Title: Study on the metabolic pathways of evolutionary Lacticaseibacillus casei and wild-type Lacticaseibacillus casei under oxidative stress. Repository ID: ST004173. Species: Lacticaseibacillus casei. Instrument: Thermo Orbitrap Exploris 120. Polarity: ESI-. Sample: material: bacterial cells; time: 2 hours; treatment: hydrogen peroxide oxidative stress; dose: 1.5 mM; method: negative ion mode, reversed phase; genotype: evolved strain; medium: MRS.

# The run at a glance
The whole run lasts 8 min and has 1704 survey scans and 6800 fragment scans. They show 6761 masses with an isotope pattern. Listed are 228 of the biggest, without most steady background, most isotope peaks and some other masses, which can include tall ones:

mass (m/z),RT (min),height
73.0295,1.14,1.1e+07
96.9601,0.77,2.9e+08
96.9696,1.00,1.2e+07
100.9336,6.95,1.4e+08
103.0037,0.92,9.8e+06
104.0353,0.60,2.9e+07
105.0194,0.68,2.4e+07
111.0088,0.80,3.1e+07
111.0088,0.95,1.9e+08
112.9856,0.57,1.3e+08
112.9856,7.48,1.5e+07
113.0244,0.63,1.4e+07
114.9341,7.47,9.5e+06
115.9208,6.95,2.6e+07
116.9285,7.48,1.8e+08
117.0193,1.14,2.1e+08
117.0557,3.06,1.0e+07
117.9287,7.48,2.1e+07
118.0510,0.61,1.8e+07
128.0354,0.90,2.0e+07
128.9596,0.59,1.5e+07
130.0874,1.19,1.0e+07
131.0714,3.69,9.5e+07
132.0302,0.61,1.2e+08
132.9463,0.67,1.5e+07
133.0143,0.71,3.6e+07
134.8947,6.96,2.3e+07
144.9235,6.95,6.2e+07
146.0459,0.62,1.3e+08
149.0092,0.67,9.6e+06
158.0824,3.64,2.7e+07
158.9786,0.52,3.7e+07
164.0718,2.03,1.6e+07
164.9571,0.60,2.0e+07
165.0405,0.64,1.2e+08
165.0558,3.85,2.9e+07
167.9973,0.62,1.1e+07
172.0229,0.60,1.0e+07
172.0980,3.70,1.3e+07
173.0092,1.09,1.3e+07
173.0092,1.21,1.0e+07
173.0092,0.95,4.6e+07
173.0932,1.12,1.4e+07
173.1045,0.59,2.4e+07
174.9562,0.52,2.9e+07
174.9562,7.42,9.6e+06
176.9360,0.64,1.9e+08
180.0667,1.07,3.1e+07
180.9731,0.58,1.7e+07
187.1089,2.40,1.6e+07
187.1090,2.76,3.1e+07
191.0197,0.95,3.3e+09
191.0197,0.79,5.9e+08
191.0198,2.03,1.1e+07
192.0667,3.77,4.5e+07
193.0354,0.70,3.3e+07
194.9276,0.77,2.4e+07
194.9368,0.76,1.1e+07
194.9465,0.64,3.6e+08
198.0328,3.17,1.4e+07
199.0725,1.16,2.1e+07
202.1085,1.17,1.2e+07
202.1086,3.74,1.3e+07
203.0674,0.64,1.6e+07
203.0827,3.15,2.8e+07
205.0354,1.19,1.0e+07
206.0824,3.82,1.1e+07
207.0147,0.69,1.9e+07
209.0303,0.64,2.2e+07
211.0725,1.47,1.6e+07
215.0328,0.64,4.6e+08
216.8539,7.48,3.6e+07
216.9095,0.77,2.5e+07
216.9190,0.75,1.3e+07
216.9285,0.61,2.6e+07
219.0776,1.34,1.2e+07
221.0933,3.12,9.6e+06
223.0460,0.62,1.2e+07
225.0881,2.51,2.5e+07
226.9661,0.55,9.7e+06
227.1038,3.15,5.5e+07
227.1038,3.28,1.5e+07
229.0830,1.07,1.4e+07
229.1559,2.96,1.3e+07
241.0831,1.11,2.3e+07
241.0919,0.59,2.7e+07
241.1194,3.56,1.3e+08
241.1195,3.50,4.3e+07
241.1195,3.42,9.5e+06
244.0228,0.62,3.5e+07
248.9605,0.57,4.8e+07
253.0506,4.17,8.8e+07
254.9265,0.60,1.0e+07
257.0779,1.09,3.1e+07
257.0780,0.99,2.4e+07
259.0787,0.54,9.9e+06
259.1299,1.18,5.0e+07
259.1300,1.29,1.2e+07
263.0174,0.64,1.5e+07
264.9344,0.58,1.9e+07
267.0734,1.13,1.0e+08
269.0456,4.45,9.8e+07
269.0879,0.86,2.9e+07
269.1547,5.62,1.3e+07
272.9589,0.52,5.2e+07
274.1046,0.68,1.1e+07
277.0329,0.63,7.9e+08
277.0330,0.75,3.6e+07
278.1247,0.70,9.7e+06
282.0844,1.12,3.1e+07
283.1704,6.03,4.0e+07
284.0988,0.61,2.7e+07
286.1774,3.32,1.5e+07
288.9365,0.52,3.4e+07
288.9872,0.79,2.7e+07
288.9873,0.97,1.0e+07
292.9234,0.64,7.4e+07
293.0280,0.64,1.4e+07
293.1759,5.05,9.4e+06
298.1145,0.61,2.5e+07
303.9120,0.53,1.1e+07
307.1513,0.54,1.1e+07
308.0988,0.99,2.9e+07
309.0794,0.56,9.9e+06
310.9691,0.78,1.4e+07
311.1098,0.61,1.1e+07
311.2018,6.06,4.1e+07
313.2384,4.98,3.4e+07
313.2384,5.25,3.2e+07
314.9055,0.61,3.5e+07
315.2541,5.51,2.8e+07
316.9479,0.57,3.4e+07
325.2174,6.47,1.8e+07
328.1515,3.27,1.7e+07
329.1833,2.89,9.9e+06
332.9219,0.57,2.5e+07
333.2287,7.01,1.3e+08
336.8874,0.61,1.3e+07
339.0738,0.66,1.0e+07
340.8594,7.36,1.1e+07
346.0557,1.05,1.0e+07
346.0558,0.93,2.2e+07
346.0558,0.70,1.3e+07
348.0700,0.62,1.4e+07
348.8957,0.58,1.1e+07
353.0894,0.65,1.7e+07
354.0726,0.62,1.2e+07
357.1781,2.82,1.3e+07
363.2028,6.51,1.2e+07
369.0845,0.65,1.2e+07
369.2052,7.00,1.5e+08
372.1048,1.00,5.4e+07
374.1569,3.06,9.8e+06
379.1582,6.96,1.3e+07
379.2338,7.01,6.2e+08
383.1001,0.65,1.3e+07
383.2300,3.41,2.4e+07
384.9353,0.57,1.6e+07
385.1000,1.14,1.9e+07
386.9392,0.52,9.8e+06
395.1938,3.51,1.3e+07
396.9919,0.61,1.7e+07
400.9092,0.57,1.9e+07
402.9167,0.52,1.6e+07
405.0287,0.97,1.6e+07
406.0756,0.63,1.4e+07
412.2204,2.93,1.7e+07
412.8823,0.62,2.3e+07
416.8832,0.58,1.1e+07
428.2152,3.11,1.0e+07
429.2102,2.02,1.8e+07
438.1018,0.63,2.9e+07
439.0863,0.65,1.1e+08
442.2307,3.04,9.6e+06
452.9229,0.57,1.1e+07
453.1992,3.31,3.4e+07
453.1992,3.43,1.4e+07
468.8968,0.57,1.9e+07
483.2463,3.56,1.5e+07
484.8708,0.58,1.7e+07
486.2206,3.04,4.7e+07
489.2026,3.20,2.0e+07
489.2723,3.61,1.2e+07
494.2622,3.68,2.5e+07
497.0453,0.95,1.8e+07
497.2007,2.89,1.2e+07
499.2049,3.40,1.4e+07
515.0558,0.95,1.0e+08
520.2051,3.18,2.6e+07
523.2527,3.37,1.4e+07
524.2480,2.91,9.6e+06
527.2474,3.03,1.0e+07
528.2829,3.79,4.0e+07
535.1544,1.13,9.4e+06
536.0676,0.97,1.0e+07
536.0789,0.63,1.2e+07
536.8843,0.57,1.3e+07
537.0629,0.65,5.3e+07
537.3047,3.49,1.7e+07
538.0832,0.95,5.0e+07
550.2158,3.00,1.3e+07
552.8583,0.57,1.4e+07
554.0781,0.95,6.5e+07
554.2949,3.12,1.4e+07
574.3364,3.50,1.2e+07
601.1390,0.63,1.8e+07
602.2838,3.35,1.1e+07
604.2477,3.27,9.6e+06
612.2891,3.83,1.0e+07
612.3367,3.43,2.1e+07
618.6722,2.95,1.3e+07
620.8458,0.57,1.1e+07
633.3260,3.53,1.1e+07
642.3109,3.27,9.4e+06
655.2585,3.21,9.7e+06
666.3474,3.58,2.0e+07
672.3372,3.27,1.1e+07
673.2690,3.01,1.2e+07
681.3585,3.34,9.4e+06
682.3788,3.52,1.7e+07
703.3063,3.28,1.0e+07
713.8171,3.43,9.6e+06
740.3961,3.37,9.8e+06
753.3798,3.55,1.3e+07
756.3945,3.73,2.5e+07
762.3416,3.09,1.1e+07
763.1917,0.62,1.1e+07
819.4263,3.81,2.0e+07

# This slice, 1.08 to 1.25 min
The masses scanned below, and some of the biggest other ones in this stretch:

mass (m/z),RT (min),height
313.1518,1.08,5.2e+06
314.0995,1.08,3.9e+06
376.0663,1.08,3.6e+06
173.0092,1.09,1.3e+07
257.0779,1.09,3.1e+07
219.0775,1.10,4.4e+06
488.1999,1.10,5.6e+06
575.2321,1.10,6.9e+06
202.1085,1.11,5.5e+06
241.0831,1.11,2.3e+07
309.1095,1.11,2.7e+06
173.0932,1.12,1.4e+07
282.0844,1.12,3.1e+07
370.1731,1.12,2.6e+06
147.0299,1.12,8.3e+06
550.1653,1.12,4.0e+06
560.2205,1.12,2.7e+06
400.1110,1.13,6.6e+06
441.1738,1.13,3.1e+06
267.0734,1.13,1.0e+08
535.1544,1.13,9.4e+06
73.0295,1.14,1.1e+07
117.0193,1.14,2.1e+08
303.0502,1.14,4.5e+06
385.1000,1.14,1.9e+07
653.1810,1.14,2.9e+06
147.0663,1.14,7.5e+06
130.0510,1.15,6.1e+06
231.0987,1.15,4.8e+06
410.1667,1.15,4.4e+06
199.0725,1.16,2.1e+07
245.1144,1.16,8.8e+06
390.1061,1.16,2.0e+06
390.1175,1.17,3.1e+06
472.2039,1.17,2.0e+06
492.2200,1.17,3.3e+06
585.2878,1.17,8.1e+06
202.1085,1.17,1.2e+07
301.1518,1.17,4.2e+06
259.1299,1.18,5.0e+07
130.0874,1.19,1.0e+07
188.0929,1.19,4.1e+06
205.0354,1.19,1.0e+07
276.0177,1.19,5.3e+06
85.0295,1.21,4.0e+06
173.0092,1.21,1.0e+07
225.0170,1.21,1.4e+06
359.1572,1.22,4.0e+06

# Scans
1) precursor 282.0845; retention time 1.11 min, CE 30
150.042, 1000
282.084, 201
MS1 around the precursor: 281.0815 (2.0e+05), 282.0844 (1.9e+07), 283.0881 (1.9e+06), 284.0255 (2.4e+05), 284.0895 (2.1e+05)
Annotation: Tentatively Guanosine, Nc1nc2c(ncn2C2OC(CO)C(O)C2O)c(=O)[nH]1 (C10H13N5O5, [M-H]-).
Assigned peaks: 282.084 C10H12N5O5- (precursor) | 150.042 C5H4N5O-
Chance of each structure for C10H13N5O5 [M-H]-: Guanosine, Nc1nc2c(ncn2C2OC(CO)C(O)C2O)c(=O)[nH]1 (0.65) | Crotonoside, Nc1nc(O)nc2c1ncn2C1OC(CO)C(O)C1O (0.06) | none of these (0.29)

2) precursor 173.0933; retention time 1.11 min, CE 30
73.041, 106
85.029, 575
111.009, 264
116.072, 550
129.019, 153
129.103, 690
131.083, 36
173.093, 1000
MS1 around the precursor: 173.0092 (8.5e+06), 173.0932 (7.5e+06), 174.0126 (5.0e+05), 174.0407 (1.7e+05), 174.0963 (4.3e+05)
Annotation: [M-H]- of C7H14N2O3; a weak lead is Gly-Val, CC(C)C(NC(=O)CN)C(=O)O or something close to it. The spectrum may be mixed.
Assigned peaks: 173.093 C7H13N2O3- (precursor) | 131.083 C5H11N2O2- (C2H2O lost) | 129.103 C6H13N2O- (CO2 lost) | 116.072 C5H10NO2- (C2H3NO lost) | 85.029 C4H5O2- (C3H8N2O lost) | 73.041 C2H5N2O-

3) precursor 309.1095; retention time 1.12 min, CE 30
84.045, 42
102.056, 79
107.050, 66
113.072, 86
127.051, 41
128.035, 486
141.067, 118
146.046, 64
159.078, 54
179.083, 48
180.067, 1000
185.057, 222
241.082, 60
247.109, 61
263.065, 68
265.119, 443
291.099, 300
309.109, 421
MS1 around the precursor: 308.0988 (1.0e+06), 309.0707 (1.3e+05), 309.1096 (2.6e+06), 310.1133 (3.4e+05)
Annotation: Likely tyrosylglutamic acid, NC(Cc1ccc(O)cc1)C(=O)NC(CCC(=O)O)C(=O)O or a close isomer (C14H18N2O6, [M-H]-).
Assigned peaks: 309.109 C14H17N2O6- (precursor) | 291.099 C14H15N2O5- (H2O lost) | 265.119 C13H17N2O4- (CO2 lost) | 247.109 C13H15N2O3- (CH2O3 lost) | 185.057 C7H9N2O4- | 180.067 C9H10NO3- | 179.083 C9H11N2O2- | 159.078 C6H11N2O3- | 146.046 C5H8NO4- | 141.067 C6H9N2O2- | 128.035 C5H6NO3- | 127.051 C5H7N2O2- | 113.072 C5H9N2O- | 107.050 C7H7O- | 102.056 C4H8NO2- | 84.045 C4H6NO-

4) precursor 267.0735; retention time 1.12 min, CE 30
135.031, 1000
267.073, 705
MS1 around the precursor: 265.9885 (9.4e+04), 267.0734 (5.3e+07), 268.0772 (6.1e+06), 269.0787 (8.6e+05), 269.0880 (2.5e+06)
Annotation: Likely formula C10H12N4O5 ([M-H]-, ion C10H11N4O5-). A better scan would help confirm this.
Assigned peaks: 267.073 C10H11N4O5- (precursor) | 135.031 C5H3N4O-
Chance of each structure for C10H12N4O5 [M-H]-: Inosine, O=c1nc[nH]c2c1ncn2C1OC(CO)C(O)C1O (0.14) | Allopurinol riboside, OCC1OC(n2ncc3c(O)ncnc32)C(O)C1O (0.14) | 2-(6-hydroxypurin-9-yl)oxane-3,4,5-triol, Oc1ncnc2c1ncn2C1OCC(O)C(O)C1O (0.03) | none of these (0.69)

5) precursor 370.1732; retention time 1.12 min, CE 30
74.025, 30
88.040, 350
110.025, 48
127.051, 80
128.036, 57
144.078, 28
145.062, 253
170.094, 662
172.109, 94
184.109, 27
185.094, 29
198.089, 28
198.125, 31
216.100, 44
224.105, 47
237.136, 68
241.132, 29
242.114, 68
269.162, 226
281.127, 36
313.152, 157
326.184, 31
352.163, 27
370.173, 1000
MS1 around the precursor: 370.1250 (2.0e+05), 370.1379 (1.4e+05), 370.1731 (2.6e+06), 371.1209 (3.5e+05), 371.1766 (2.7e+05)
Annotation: [M-H]- of C15H25N5O6; a weak lead is CC(NC(=O)CNC(=O)C(C)NC(=O)C1CCCN1C(=O)CN)C(=O)O or something close to it.
Assigned peaks: 370.173 C15H24N5O6- (precursor) | 352.163 C15H22N5O5- (H2O lost) | 326.184 C14H24N5O4- (CO2 lost) | 313.152 C13H21N4O5- (C2H3NO lost) | 269.162 C12H21N4O3- | 242.114 C10H16N3O4- | 237.136 C11H17N4O2- | 224.105 C10H14N3O3- | 216.100 C8H14N3O4- | 198.125 C9H16N3O2- | 198.089 C8H12N3O3- | 185.094 C8H13N2O3- | 184.109 C8H14N3O2- | 172.109 C7H14N3O2- | 170.094 C7H12N3O2- | 145.062 C5H9N2O3- | 144.078 C5H10N3O2- | 128.036 C5H6NO3- | 127.051 C5H7N2O2- | 110.025 C5H4NO2- | 88.040 C3H6NO2- | 74.025 C2H4NO2-

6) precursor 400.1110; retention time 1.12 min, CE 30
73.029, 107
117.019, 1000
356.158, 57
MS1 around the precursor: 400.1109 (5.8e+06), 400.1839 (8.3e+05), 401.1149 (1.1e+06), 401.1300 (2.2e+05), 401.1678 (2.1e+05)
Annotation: By mass alone: 117.019 C4H5O4-, 73.029 C3H5O2-.

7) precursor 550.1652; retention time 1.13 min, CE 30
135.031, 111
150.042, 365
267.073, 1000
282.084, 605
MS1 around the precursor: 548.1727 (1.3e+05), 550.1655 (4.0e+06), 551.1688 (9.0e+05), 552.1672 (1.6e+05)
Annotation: By mass alone: 135.031 C5H3N4O-. Tentative formulas, best first: C19H28N5O14- 0.13.

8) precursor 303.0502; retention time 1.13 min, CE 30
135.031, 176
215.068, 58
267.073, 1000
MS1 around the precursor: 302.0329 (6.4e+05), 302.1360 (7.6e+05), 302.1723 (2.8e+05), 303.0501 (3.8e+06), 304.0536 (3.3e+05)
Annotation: Appears at about the same time as scan 4, and together they fit one molecule, C10H12N4O5, as [M-H]- there and [M+Cl]- here. [M+Cl]- of C10H12N4O5, probably Inosine, O=c1nc[nH]c2c1ncn2C1OC(CO)C(O)C1O.
Assigned peaks: 267.073 C10H11N4O5- (HCl lost) | 215.068 C8H11N2O5- (C2HClN2 lost) | 135.031 C5H3N4O-
Chance of each structure for C10H12N4O5 [M+Cl]-: Inosine, O=c1nc[nH]c2c1ncn2C1OC(CO)C(O)C1O (0.75) | none of these (0.25)

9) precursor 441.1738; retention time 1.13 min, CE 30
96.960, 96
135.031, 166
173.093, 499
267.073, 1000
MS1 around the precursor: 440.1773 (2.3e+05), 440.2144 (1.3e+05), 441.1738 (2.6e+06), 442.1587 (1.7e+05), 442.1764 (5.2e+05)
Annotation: By mass alone: 173.093 C7H13N2O3-, 135.031 C5H3N4O-. Tentative formulas, best first: C17H25N6O8- 0.33.

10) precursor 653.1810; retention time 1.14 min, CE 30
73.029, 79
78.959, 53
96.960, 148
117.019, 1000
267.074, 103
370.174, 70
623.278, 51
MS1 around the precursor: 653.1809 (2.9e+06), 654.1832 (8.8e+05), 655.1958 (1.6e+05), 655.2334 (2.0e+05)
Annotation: By mass alone: 117.019 C4H5O4-, 73.029 C3H5O2-.

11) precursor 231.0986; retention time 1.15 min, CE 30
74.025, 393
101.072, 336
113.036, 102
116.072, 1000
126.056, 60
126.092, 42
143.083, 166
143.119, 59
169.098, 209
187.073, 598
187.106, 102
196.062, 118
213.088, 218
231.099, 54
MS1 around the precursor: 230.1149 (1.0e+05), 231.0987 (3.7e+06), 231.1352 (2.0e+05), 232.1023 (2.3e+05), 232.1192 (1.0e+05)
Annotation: Likely Aspartyl-Valine, CC(C)C(NC(=O)C(N)CC(=O)O)C(=O)O or a close isomer (C9H16N2O5, [M-H]-).
Assigned peaks: 231.099 C9H15N2O5- (precursor) | 213.088 C9H13N2O4- (H2O lost) | 196.062 C9H10NO4- (H2O + NH3 lost) | 187.073 C7H11N2O4- (C2H4O lost) | 169.098 C8H13N2O2- (CH2O3 lost) | 143.119 C7H15N2O- (C2O4 lost) | 143.083 C6H11N2O2- (C3H4O3 lost) | 126.092 C7H12NO- | 126.056 C6H8NO2- | 116.072 C5H10NO2- | 113.036 C4H5N2O2- | 101.072 C4H9N2O- | 74.025 C2H4NO2-

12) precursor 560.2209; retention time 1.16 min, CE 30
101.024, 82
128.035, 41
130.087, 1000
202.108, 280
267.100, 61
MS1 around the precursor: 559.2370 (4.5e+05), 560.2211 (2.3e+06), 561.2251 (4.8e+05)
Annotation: By mass alone: 130.087 C6H12NO2-, 101.024 C4H5O3-.

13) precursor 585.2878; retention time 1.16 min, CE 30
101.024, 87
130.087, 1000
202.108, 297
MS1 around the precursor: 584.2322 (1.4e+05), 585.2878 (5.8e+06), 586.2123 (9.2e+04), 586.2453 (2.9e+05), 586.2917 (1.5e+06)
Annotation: Best ion formula, uncertain: C24H45N2O14-. Class: Carboxylic acids and derivatives.
Assigned peaks: 202.108 C9H16NO4- | 130.087 C6H12NO2- | 101.024 C4H5O3-
Chance of each structure for C12H23NO7 [2M-H]-: CC(C)CC(N)C(=O)OCC(=O)C(O)C(O)C(O)CO (0.11) | CC(C)CC(NCC(=O)C(O)C(O)C(O)CO)C(=O)O (0.03) | CCC(C)C(N)C(=O)OCC(=O)C(O)C(O)C(O)CO (in silico) (0.03) | none of these (0.83)

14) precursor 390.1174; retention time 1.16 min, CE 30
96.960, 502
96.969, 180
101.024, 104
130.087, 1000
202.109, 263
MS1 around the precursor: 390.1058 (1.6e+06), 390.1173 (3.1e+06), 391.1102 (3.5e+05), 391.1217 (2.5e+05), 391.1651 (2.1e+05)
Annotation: By mass alone: 130.087 C6H12NO2-, 101.024 C4H5O3-.

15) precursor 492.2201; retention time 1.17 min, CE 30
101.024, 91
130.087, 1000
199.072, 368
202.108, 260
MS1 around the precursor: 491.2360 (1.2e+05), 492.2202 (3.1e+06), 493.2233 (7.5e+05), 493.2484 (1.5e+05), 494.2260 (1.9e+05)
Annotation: Likely formula C20H35N3O11 ([M-H]-, ion C20H34N3O11-).
Assigned peaks: 202.108 C9H16NO4- | 199.072 C8H11N2O4- | 130.087 C6H12NO2- | 101.024 C4H5O3-

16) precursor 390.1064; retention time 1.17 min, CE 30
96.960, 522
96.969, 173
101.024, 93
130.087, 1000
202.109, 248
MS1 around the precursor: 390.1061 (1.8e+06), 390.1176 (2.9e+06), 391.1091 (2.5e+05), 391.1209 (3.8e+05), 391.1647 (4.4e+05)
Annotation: Likely magnesium adduct ion: MgC11H26O11S-. The spectrum may be mixed.

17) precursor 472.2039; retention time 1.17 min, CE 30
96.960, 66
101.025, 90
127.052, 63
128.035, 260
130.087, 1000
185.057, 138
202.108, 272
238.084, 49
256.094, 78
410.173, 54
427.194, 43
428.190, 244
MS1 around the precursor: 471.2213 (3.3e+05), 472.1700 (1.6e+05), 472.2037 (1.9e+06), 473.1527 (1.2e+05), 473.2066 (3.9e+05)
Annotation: Best ion formula, uncertain: C18H34NO13-. Another ion of the same compound would help confirm this.
Assigned peaks: 202.108 C9H16NO4- | 130.087 C6H12NO2- | 128.035 C5H6NO3- | 101.025 C4H5O3-

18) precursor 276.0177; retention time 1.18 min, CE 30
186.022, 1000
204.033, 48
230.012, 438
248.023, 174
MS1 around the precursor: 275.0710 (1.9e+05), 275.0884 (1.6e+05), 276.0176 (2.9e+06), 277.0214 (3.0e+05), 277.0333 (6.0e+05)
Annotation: Best ion formula, uncertain: C9H10NO7S-.
Assigned peaks: 248.023 C8H10NO6S- (CO lost) | 230.012 C8H8NO5S- (CH2O2 lost) | 204.033 C7H10NO4S- (C2O3 lost) | 186.022 C7H8NO3S- (C2H2O4 lost)

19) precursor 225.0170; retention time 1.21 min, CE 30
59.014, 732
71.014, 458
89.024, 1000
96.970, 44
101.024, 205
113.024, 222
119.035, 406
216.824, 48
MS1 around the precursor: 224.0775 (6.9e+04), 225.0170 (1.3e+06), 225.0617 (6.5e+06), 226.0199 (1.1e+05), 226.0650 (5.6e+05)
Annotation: Tentative formulas, best first: C6H10O7P- 0.91. The first would be C6H11O7P as [M-H]-. Under C6H10O7P-: fragment formulas: 119.035 C4H7O4-, 113.024 C5H5O3-, 101.024 C4H5O3-, 96.970 H2O4P-, 89.024 C3H5O3-, 71.014 C3H3O2-, 59.014 C2H3O2-. The spectrum may be mixed.

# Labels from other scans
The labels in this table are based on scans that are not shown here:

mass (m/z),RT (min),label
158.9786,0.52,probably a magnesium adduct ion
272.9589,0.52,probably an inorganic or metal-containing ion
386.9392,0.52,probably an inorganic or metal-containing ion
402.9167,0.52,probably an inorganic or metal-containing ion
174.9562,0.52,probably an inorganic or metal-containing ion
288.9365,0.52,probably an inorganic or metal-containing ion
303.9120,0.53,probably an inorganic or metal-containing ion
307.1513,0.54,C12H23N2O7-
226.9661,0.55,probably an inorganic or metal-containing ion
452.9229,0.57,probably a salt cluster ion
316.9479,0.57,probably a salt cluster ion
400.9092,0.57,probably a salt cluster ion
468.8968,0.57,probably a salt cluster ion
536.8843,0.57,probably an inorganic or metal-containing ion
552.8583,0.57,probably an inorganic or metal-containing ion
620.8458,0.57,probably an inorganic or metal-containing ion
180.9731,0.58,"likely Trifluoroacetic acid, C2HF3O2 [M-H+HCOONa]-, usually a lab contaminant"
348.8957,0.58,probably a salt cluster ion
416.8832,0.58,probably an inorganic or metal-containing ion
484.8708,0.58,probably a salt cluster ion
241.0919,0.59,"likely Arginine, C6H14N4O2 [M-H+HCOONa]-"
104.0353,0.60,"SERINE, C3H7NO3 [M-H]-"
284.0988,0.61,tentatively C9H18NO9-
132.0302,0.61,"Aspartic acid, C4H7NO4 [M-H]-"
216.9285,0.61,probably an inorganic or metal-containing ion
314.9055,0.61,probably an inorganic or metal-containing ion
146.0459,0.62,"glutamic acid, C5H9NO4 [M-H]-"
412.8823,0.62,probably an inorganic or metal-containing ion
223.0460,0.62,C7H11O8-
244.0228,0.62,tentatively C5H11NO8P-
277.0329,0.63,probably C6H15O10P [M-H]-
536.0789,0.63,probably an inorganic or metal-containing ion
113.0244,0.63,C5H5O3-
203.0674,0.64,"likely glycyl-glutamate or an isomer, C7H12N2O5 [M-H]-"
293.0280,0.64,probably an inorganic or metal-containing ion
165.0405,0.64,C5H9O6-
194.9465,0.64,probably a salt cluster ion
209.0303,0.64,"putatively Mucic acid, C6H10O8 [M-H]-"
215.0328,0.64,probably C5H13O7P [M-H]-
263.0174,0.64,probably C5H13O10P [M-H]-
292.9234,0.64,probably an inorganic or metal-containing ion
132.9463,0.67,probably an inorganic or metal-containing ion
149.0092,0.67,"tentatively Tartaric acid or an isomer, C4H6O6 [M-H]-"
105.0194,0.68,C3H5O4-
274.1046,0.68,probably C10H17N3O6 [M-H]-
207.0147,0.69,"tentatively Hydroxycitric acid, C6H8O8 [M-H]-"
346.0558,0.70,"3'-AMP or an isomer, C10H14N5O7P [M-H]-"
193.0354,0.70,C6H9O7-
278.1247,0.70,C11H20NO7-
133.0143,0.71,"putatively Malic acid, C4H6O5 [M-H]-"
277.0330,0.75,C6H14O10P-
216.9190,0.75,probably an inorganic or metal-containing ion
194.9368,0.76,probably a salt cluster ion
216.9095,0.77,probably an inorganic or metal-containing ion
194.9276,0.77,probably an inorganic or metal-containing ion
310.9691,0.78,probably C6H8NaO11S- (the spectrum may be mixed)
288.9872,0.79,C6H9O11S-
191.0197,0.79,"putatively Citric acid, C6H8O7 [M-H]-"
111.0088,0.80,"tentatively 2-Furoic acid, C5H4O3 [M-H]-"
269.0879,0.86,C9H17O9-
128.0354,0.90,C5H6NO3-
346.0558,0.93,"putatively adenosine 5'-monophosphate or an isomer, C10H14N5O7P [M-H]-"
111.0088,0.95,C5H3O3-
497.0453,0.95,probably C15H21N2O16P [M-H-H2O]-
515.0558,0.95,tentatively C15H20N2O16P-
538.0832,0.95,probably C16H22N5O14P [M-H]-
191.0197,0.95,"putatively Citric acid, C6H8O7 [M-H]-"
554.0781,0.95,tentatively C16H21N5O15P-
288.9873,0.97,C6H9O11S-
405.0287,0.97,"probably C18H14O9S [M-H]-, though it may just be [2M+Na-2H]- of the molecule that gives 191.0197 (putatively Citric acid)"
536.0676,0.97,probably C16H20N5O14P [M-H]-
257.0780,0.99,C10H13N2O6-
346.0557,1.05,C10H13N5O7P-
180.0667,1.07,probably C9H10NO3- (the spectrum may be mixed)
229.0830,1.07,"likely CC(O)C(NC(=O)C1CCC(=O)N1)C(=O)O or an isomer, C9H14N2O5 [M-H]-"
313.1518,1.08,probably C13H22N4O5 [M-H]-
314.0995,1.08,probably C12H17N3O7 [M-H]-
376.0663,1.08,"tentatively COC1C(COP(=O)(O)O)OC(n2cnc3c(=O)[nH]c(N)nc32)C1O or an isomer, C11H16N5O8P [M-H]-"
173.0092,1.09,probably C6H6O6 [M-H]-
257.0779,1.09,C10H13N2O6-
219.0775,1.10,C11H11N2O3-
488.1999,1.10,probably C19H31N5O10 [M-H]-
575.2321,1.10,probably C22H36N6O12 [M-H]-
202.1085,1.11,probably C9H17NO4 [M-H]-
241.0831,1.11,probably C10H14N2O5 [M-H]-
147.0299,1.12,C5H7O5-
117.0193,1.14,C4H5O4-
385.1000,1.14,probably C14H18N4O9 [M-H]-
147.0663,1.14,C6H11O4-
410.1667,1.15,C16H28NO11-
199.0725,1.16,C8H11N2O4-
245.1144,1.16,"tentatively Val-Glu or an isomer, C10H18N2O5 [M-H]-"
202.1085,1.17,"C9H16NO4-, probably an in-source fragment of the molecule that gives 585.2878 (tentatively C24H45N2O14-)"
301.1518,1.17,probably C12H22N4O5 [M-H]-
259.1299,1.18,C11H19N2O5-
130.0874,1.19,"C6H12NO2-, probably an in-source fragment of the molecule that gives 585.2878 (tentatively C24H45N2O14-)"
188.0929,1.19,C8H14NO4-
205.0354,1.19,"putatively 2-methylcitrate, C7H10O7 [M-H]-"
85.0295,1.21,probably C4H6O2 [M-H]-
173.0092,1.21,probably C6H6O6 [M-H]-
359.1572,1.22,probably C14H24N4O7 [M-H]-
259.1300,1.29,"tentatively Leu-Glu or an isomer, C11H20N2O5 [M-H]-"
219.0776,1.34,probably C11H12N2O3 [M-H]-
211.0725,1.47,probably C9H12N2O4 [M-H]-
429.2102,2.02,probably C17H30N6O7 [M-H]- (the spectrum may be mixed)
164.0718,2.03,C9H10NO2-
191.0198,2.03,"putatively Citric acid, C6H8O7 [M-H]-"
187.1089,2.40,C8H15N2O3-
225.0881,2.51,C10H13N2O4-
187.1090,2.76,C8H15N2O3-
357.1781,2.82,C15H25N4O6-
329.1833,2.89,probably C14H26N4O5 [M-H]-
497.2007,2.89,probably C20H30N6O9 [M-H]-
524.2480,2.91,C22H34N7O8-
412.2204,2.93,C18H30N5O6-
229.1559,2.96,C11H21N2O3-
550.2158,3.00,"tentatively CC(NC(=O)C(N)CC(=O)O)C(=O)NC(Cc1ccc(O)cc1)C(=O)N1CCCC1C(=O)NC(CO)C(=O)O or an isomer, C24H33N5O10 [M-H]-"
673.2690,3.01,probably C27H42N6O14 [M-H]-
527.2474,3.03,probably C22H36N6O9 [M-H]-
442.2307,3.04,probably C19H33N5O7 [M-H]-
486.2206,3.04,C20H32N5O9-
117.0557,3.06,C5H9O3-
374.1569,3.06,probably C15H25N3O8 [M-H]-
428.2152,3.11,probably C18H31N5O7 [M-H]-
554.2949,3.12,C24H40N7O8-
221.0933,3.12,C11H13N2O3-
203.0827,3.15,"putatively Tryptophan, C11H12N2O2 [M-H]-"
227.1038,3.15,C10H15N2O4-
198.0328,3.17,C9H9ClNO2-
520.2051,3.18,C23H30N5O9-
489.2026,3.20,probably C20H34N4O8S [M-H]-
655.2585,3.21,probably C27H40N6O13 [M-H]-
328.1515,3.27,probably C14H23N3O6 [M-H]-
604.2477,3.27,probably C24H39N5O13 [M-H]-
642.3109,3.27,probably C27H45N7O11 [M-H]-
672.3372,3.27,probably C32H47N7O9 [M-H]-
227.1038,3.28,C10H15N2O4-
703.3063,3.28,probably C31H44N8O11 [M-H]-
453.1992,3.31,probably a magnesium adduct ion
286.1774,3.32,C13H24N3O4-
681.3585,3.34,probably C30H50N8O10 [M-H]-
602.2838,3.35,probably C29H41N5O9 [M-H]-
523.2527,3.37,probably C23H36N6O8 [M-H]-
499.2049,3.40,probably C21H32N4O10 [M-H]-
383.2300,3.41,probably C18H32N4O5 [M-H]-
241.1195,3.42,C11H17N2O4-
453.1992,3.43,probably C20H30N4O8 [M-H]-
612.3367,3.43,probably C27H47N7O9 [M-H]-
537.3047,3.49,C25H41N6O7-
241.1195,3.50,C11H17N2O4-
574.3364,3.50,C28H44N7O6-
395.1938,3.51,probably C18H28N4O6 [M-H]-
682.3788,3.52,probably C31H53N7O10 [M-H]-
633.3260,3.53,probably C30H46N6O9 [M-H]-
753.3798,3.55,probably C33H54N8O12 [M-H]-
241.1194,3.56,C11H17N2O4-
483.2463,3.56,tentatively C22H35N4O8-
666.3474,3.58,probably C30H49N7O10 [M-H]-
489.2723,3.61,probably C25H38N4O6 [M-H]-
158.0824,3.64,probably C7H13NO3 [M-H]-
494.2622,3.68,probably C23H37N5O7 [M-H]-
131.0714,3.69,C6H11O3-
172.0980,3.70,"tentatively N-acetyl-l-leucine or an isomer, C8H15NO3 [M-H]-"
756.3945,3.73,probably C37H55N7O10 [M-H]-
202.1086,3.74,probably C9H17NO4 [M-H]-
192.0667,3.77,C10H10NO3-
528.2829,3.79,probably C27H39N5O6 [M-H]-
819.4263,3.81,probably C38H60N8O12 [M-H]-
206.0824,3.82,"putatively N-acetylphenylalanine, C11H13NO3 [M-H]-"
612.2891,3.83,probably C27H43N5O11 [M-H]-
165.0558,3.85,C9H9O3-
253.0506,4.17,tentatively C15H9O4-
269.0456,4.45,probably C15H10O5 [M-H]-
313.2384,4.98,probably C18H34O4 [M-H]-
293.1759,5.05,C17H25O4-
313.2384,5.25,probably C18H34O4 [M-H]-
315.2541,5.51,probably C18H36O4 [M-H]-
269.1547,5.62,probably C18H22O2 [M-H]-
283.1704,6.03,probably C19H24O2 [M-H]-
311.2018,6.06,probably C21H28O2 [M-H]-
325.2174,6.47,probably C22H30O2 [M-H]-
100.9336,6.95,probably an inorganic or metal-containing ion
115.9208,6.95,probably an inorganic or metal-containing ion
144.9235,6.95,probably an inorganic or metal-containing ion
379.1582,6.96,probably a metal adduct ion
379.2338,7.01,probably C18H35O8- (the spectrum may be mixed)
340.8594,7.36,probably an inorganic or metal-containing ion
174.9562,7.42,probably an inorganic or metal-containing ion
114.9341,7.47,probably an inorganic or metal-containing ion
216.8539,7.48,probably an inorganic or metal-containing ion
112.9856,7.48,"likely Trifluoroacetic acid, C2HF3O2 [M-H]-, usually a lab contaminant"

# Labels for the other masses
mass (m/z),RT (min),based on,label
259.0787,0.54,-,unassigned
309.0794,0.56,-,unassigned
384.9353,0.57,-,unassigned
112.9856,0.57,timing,"probably [M-H]- of the molecule that gives 180.9731 (likely Trifluoroacetic acid), usually a lab contaminant"
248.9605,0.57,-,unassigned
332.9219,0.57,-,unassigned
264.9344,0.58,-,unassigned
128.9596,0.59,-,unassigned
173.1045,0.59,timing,probably [M-H]- of the molecule that gives 241.0919 (likely Arginine)
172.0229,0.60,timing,probably [M-H+HCOONa]- of the molecule that gives 104.0353 (SERINE)
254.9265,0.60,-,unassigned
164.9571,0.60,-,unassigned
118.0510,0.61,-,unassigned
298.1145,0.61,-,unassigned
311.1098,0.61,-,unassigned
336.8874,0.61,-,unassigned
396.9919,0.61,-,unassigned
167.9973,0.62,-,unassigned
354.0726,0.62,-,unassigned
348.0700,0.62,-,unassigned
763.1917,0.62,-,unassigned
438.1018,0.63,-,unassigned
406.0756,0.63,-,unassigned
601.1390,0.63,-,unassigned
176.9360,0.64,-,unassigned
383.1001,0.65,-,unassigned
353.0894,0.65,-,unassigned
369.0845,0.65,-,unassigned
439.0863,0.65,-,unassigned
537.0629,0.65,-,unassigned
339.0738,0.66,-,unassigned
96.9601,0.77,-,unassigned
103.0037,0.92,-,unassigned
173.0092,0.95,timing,probably [M-H-H2O]- of the molecule that gives 191.0197 (putatively Citric acid)
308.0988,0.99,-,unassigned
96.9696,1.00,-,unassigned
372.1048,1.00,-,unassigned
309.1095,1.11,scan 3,"likely tyrosylglutamic acid or an isomer, C14H18N2O6 [M-H]-"
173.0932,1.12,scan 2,"tentatively Gly-Val or an isomer, C7H14N2O3 [M-H]- (the spectrum may be mixed)"
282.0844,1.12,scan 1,"tentatively Guanosine, C10H13N5O5 [M-H]-"
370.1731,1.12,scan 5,"tentatively CC(NC(=O)CNC(=O)C(C)NC(=O)C1CCCN1C(=O)CN)C(=O)O or an isomer, C15H25N5O6 [M-H]-"
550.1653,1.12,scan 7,unassigned
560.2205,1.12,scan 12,unassigned
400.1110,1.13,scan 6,unassigned
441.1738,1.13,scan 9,unassigned
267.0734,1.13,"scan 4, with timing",probably [M-H]- of the molecule that gives 303.0502 (likely Inosine)
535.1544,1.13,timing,probably [2M-H]- of the molecule that gives 303.0502 (likely Inosine)
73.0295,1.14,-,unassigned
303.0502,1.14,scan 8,"likely Inosine, C10H12N4O5 [M+Cl]-"
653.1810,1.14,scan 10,unassigned
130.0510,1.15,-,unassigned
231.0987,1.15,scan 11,"likely Aspartyl-Valine or an isomer, C9H16N2O5 [M-H]-"
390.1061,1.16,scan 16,probably a magnesium adduct ion
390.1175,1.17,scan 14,unassigned
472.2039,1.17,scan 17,tentatively C18H34NO13-
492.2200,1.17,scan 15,probably C20H35N3O11 [M-H]-
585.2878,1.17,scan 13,tentatively C24H45N2O14-
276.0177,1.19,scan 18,tentatively C9H10NO7S-
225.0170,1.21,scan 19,unassigned
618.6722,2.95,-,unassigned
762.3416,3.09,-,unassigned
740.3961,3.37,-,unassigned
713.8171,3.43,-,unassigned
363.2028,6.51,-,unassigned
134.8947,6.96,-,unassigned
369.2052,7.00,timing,probably [M+Cl]- of the molecule that gives 379.2338 (C17H34O6)
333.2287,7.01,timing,probably [M-H]- of the molecule that gives 379.2338 (C17H34O6)
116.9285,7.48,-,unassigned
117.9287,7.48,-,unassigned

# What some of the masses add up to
- At 0.58 min, 2 masses probably come from one molecule, likely Trifluoroacetic acid (C2HF3O2), usually a lab contaminant: 180.9731 [M-H+HCOONa]- and 112.9856 [M-H]-.
- At 0.59 min, 2 masses probably come from one molecule, likely Arginine (C6H14N4O2): 241.0919 [M-H+HCOONa]- and 173.1045 [M-H]-.
- At 0.60 min, 2 masses probably come from one molecule, SERINE (C3H7NO3): 104.0353 [M-H]- and 172.0229 [M-H+HCOONa]-.
- At 0.95 min, 2 masses probably come from one molecule, putatively Citric acid (C6H8O7): 191.0197 [M-H]- and 173.0092 [M-H-H2O]-.
- At 1.14 min, 3 masses probably come from one molecule, likely Inosine (C10H12N4O5): 303.0502 [M+Cl]-, 267.0734 [M-H]- and 535.1544 [2M-H]-.
- At 7.01 min, 3 masses probably come from one molecule, C17H34O6: 379.2338 [M+HCOO]-, 333.2287 [M-H]- and 369.2052 [M+Cl]-.